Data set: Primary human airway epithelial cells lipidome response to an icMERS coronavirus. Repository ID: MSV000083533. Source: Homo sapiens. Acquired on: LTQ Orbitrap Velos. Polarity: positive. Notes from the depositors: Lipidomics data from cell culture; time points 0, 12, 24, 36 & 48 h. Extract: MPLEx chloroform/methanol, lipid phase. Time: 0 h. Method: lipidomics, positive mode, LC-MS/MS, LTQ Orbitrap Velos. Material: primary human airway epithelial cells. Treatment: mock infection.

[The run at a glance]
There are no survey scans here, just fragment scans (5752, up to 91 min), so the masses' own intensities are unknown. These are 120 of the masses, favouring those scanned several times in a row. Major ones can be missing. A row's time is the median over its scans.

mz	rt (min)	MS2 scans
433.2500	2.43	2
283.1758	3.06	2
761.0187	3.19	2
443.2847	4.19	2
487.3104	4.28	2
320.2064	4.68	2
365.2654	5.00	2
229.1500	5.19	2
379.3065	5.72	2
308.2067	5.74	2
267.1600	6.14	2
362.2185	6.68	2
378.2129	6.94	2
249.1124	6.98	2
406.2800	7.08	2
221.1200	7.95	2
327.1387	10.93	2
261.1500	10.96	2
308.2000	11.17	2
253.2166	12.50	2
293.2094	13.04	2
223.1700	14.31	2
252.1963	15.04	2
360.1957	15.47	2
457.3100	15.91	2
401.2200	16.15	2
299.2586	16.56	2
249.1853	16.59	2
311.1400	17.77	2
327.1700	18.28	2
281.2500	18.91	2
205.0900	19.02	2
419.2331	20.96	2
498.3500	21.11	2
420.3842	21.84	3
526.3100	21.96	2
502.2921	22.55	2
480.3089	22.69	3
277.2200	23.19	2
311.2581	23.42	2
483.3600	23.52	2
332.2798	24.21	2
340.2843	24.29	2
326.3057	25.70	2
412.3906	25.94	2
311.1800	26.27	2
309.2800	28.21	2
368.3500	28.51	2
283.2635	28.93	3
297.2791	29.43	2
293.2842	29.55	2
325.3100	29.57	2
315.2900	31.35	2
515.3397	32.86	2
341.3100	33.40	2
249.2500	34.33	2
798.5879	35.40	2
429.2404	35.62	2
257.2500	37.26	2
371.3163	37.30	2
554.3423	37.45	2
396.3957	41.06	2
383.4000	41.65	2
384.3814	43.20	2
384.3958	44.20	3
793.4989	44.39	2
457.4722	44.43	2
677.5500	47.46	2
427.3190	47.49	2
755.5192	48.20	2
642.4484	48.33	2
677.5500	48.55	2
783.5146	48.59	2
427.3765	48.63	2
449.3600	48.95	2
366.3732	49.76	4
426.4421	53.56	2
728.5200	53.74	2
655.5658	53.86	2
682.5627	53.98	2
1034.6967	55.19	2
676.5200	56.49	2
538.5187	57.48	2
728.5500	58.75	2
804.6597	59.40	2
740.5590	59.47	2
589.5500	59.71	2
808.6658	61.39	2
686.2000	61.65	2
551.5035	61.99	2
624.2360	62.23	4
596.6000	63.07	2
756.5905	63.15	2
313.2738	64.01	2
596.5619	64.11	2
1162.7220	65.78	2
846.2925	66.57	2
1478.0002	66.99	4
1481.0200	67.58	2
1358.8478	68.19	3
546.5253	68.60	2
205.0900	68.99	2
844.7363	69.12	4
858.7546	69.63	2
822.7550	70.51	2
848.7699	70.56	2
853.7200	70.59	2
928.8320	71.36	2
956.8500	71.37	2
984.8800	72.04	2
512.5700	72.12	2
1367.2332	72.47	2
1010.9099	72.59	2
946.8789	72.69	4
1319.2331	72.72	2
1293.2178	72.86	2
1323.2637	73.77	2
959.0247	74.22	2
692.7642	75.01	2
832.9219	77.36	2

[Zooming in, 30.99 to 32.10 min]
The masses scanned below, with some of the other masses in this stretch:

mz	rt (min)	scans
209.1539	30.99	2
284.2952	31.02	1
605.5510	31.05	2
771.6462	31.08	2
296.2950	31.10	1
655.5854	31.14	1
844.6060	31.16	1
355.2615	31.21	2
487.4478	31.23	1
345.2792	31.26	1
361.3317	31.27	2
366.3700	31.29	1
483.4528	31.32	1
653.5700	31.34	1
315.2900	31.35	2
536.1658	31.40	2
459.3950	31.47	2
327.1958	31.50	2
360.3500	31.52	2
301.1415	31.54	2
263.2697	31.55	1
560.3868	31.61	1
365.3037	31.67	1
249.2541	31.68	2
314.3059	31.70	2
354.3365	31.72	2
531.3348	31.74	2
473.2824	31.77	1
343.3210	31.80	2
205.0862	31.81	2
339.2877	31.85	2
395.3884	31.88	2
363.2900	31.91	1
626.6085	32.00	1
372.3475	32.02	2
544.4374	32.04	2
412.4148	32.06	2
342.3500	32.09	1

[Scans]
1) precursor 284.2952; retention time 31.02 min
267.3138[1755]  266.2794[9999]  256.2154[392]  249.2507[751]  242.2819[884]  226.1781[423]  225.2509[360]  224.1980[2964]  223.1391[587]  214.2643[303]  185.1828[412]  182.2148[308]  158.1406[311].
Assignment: Ion formula probably C18H38NO+. Some main peaks are unassigned, so the spectrum may be mixed.

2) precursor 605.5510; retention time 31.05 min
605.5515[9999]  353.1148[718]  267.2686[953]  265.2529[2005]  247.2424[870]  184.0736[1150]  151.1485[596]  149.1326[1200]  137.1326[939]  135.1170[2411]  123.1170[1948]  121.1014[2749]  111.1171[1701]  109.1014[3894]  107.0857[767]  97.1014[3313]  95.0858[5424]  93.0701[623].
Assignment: Composition C39H73O4+; not identified further. Estimated probability 1.00. Class: Glycerolipids.
Assigned peaks:
  m/z 93.0701 C7H9+
  m/z 95.0858 C7H11+
  m/z 97.1014 C7H13+
  m/z 107.0857 C8H11+
  m/z 109.1014 C8H13+
  m/z 111.1171 C8H15+
  m/z 121.1014 C9H13+
  m/z 123.1170 C9H15+
  m/z 135.1170 C10H15+
  m/z 137.1326 C10H17+
  m/z 149.1326 C11H17+
  m/z 151.1485 C11H19+
  m/z 247.2424 C18H31+
  m/z 265.2529 C18H33O+
  m/z 267.2686 C18H35O+
  m/z 605.5515 precursor

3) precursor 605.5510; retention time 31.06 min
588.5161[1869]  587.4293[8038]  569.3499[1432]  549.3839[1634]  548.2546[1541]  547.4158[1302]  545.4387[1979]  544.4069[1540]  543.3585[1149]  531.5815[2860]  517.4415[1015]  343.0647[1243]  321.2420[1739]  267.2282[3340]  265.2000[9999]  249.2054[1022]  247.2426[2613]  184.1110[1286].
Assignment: Composition C39H73O4+; not identified further. A better scan would help confirm this.

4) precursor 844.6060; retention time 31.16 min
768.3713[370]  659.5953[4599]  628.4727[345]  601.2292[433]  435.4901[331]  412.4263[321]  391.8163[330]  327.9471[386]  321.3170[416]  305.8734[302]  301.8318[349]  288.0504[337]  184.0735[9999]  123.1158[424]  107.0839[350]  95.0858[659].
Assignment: Lipid: PS 40:2 (C46H86NO10P, [M+H]+).
Assigned peaks:
  m/z 95.0858 C7H11+
  m/z 321.3170 C22H41O+
  m/z 659.5953 C43H79O4+

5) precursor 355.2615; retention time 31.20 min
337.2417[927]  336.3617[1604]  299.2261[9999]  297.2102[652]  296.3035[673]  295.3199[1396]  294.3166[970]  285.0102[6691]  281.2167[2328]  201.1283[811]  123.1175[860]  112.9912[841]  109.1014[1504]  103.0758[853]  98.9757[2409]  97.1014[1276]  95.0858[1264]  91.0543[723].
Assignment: Fragments with one fitting formula: 123.1175 C9H15+, 109.1014 C8H13+, 103.0758 C5H11O2+, 97.1014 C7H13+, 95.0858 C7H11+, 91.0543 C7H7+.

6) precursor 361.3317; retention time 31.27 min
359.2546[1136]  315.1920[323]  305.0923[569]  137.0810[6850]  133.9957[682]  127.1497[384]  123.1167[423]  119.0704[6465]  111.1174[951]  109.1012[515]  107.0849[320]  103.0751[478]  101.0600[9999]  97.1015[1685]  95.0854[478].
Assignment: Formula C21H44O4 ([M+H]+), rings plus double bonds: 0. No structure assigned.
Assigned peaks:
  m/z 95.0854 C7H11+
  m/z 97.1015 C7H13+
  m/z 101.0600 C5H9O2+
  m/z 103.0751 C5H11O2+
  m/z 109.1012 C8H13+
  m/z 111.1174 C8H15+
  m/z 119.0704 C5H11O3+
  m/z 123.1167 C9H15+
  m/z 137.0810 C5H13O4+

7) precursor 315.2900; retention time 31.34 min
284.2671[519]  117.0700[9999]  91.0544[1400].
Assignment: Fragments with one fitting formula: 91.0544 C7H7+. Ranked ion formulas (unconfirmed): C19H39O3+ 0.69. If right, neutral C19H38O3, [M+H]+.

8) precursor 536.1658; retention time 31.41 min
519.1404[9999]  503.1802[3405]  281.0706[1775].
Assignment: Likely siloxane background ion. A better scan would help confirm this. Estimated probability 0.93.

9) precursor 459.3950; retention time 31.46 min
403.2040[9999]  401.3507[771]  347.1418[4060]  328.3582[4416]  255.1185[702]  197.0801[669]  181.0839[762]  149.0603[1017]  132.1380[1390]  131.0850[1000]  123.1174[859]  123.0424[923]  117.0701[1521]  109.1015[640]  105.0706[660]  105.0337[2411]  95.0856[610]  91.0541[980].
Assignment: Fragments with one fitting formula: 132.1380 C7H18NO+, 131.0850 C10H11+, 123.1174 C9H15+, 117.0701 C9H9+, 109.1015 C8H13+, 105.0706 C8H9+, 95.0856 C7H11+, 91.0541 C7H7+.

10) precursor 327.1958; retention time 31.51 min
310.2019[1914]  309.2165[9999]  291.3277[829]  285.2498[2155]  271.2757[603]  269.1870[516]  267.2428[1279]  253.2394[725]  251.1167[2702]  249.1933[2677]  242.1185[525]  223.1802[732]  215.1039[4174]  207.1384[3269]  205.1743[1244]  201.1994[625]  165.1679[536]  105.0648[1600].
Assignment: Composition C21H27O3+; not identified further. A better scan would help confirm this.

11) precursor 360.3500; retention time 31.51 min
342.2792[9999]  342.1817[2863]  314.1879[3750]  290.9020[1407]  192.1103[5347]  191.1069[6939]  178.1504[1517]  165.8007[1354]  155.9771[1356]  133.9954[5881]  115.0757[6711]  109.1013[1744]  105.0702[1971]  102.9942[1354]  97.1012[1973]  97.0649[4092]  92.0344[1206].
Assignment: Fragments with one fitting formula: 115.0757 C6H11O2+, 109.1013 C8H13+, 105.0702 C8H9+, 97.1012 C7H13+.

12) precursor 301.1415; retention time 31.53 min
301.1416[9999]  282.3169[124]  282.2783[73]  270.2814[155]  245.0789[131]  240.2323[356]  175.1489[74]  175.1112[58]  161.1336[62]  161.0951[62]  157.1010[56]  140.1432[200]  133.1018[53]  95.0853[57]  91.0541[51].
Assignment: Ion formula probably C16H22NaO4+.

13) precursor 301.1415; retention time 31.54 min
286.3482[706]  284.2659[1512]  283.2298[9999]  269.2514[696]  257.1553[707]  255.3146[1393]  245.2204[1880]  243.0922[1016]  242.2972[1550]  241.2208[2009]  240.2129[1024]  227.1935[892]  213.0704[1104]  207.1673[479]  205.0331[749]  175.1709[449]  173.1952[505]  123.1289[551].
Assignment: Ion formula probably C16H22NaO4+. A better scan would help confirm this.

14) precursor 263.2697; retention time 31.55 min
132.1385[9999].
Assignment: Ion formula probably C14H35N2O2+. Estimated probability 0.74.
Assigned peaks:
  m/z 132.1385 C7H18NO+

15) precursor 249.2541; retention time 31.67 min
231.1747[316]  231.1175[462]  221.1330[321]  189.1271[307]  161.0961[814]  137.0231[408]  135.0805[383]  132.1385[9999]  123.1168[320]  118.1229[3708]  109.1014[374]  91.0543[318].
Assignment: Fragments with one fitting formula: 132.1385 C7H18NO+, 118.1229 C6H16NO+.

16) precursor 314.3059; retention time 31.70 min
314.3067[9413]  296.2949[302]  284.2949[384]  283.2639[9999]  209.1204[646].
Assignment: Composition C19H40NO2+; not identified further. Estimated probability 1.00.
Assigned peaks:
  m/z 283.2639 C18H35O2+ (loss of CH5N)
  m/z 314.3067 precursor

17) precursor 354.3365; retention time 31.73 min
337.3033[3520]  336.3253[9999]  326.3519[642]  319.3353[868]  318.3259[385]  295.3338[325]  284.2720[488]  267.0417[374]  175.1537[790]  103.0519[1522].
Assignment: Ion formula probably C22H44NO2+. Estimated probability 0.88.
Assigned peaks:
  m/z 336.3253 C22H42NO+ (loss of H2O)

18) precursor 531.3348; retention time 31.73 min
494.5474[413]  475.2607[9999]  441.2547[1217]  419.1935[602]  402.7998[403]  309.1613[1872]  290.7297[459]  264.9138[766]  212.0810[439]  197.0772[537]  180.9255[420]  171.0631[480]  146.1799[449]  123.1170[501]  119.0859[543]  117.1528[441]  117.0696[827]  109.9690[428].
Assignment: Fragments with one fitting formula: 123.1170 C9H15+, 119.0859 C9H11+, 117.0696 C9H9+.

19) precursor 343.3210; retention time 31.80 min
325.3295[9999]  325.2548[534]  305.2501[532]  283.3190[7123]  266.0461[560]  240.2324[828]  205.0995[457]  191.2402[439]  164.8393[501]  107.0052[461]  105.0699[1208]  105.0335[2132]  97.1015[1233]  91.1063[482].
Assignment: Ion formula probably C21H43O3+. A better scan would help confirm this.

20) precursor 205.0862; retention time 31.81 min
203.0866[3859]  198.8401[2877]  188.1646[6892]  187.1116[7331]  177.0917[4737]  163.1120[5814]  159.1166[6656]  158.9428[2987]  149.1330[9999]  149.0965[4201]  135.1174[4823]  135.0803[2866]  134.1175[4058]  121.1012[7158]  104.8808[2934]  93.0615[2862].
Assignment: Ion formula probably C12H13O3+. This spectrum alone may not be enough to confirm it.

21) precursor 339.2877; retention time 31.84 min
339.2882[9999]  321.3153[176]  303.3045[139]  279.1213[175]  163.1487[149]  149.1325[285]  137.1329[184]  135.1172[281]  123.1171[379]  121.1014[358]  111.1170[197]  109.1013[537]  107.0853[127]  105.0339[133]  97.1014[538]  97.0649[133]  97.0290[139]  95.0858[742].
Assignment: Composition C21H39O3+; not identified further. Estimated probability 0.99.
Assigned peaks:
  m/z 95.0858 C7H11+
  m/z 97.0290 C5H5O2+
  m/z 97.0649 C6H9O+
  m/z 97.1014 C7H13+
  m/z 105.0339 C7H5O+
  m/z 107.0853 C8H11+
  m/z 109.1013 C8H13+
  m/z 111.1170 C8H15+
  m/z 121.1014 C9H13+
  m/z 123.1171 C9H15+
  m/z 135.1172 C10H15+
  m/z 137.1329 C10H17+
  m/z 149.1325 C11H17+
  m/z 163.1487 C12H19+
  m/z 339.2882 precursor

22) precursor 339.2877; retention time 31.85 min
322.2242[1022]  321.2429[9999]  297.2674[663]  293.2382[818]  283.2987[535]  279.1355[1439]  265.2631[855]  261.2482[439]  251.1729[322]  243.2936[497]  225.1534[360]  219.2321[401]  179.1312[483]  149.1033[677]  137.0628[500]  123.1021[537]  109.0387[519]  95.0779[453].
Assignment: Composition C21H39O3+; not identified further. A better scan would help confirm this.

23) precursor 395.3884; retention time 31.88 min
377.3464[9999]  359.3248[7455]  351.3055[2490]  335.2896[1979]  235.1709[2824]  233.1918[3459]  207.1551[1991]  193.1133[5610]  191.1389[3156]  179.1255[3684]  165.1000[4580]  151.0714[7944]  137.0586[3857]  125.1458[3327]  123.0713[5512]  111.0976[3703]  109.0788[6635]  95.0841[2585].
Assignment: Composition C26H51O2+; not identified further. A better scan would help confirm this. Some main peaks are unassigned, so the spectrum may be mixed.

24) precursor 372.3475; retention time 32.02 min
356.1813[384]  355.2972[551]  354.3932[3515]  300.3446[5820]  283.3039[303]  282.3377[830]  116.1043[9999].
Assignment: Ion formula probably C22H46NO3+. Some main peaks are unassigned, so the spectrum may be mixed.

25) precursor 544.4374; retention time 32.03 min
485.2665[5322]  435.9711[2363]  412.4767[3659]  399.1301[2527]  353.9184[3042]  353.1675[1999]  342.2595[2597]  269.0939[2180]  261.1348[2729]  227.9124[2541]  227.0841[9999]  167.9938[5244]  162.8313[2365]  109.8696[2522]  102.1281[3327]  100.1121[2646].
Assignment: Ion formula probably C34H58NO4+. A better scan would help confirm this.

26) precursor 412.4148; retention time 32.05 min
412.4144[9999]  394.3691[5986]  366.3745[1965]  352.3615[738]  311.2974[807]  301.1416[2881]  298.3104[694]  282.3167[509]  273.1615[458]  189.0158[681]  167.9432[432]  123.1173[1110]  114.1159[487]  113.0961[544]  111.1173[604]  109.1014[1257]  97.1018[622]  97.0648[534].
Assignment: Ion formula probably C26H54NO2+. A better scan would help confirm this.

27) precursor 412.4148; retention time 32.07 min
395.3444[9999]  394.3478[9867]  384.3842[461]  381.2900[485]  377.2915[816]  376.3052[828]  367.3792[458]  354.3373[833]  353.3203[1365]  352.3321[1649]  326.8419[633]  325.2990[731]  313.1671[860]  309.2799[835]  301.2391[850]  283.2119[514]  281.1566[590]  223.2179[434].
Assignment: Ion formula probably C26H54NO2+. Some main peaks are unassigned, so the spectrum may be mixed.

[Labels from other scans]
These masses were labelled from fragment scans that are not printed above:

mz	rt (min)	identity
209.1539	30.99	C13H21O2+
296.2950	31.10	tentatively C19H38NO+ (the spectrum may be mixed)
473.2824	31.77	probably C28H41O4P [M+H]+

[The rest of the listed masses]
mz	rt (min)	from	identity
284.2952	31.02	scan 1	tentatively C18H38NO+ (the spectrum may be mixed)
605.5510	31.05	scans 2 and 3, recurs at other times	C39H73O4+ (perhaps background, or a peak's tail)
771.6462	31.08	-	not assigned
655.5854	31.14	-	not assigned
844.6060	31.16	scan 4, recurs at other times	PS 40:2, C46H86NO10P [M+H]+ (perhaps background, or a peak's tail)
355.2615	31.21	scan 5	not assigned
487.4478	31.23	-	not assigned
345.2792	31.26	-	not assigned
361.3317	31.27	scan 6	probably C21H44O4 [M+H]+
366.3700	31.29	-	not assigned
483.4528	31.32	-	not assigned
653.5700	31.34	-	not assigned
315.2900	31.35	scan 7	not assigned
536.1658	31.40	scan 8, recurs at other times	probably a siloxane background ion (perhaps background, or a peak's tail)
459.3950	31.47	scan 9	not assigned
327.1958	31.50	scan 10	probably C21H27O3+
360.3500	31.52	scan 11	not assigned
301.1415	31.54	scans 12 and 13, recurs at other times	tentatively C16H22NaO4+ (perhaps background, or a peak's tail)
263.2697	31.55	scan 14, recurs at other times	tentatively C14H35N2O2+ (perhaps background, or a peak's tail)
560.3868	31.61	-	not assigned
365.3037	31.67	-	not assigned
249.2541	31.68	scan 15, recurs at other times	not assigned (perhaps background, or a peak's tail)
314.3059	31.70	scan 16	C19H40NO2+
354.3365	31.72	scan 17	tentatively C22H44NO2+
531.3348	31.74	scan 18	not assigned
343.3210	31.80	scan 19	tentatively C21H43O3+
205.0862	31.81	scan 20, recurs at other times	tentatively C12H13O3+ (perhaps background, or a peak's tail)
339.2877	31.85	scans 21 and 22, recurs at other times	C21H39O3+ (perhaps background, or a peak's tail)
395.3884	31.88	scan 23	probably C26H51O2+ (the spectrum may be mixed)
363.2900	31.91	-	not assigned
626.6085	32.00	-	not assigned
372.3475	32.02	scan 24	tentatively C22H46NO3+ (the spectrum may be mixed)
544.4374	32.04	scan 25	tentatively C34H58NO4+
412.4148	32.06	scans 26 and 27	tentatively C26H54NO2+
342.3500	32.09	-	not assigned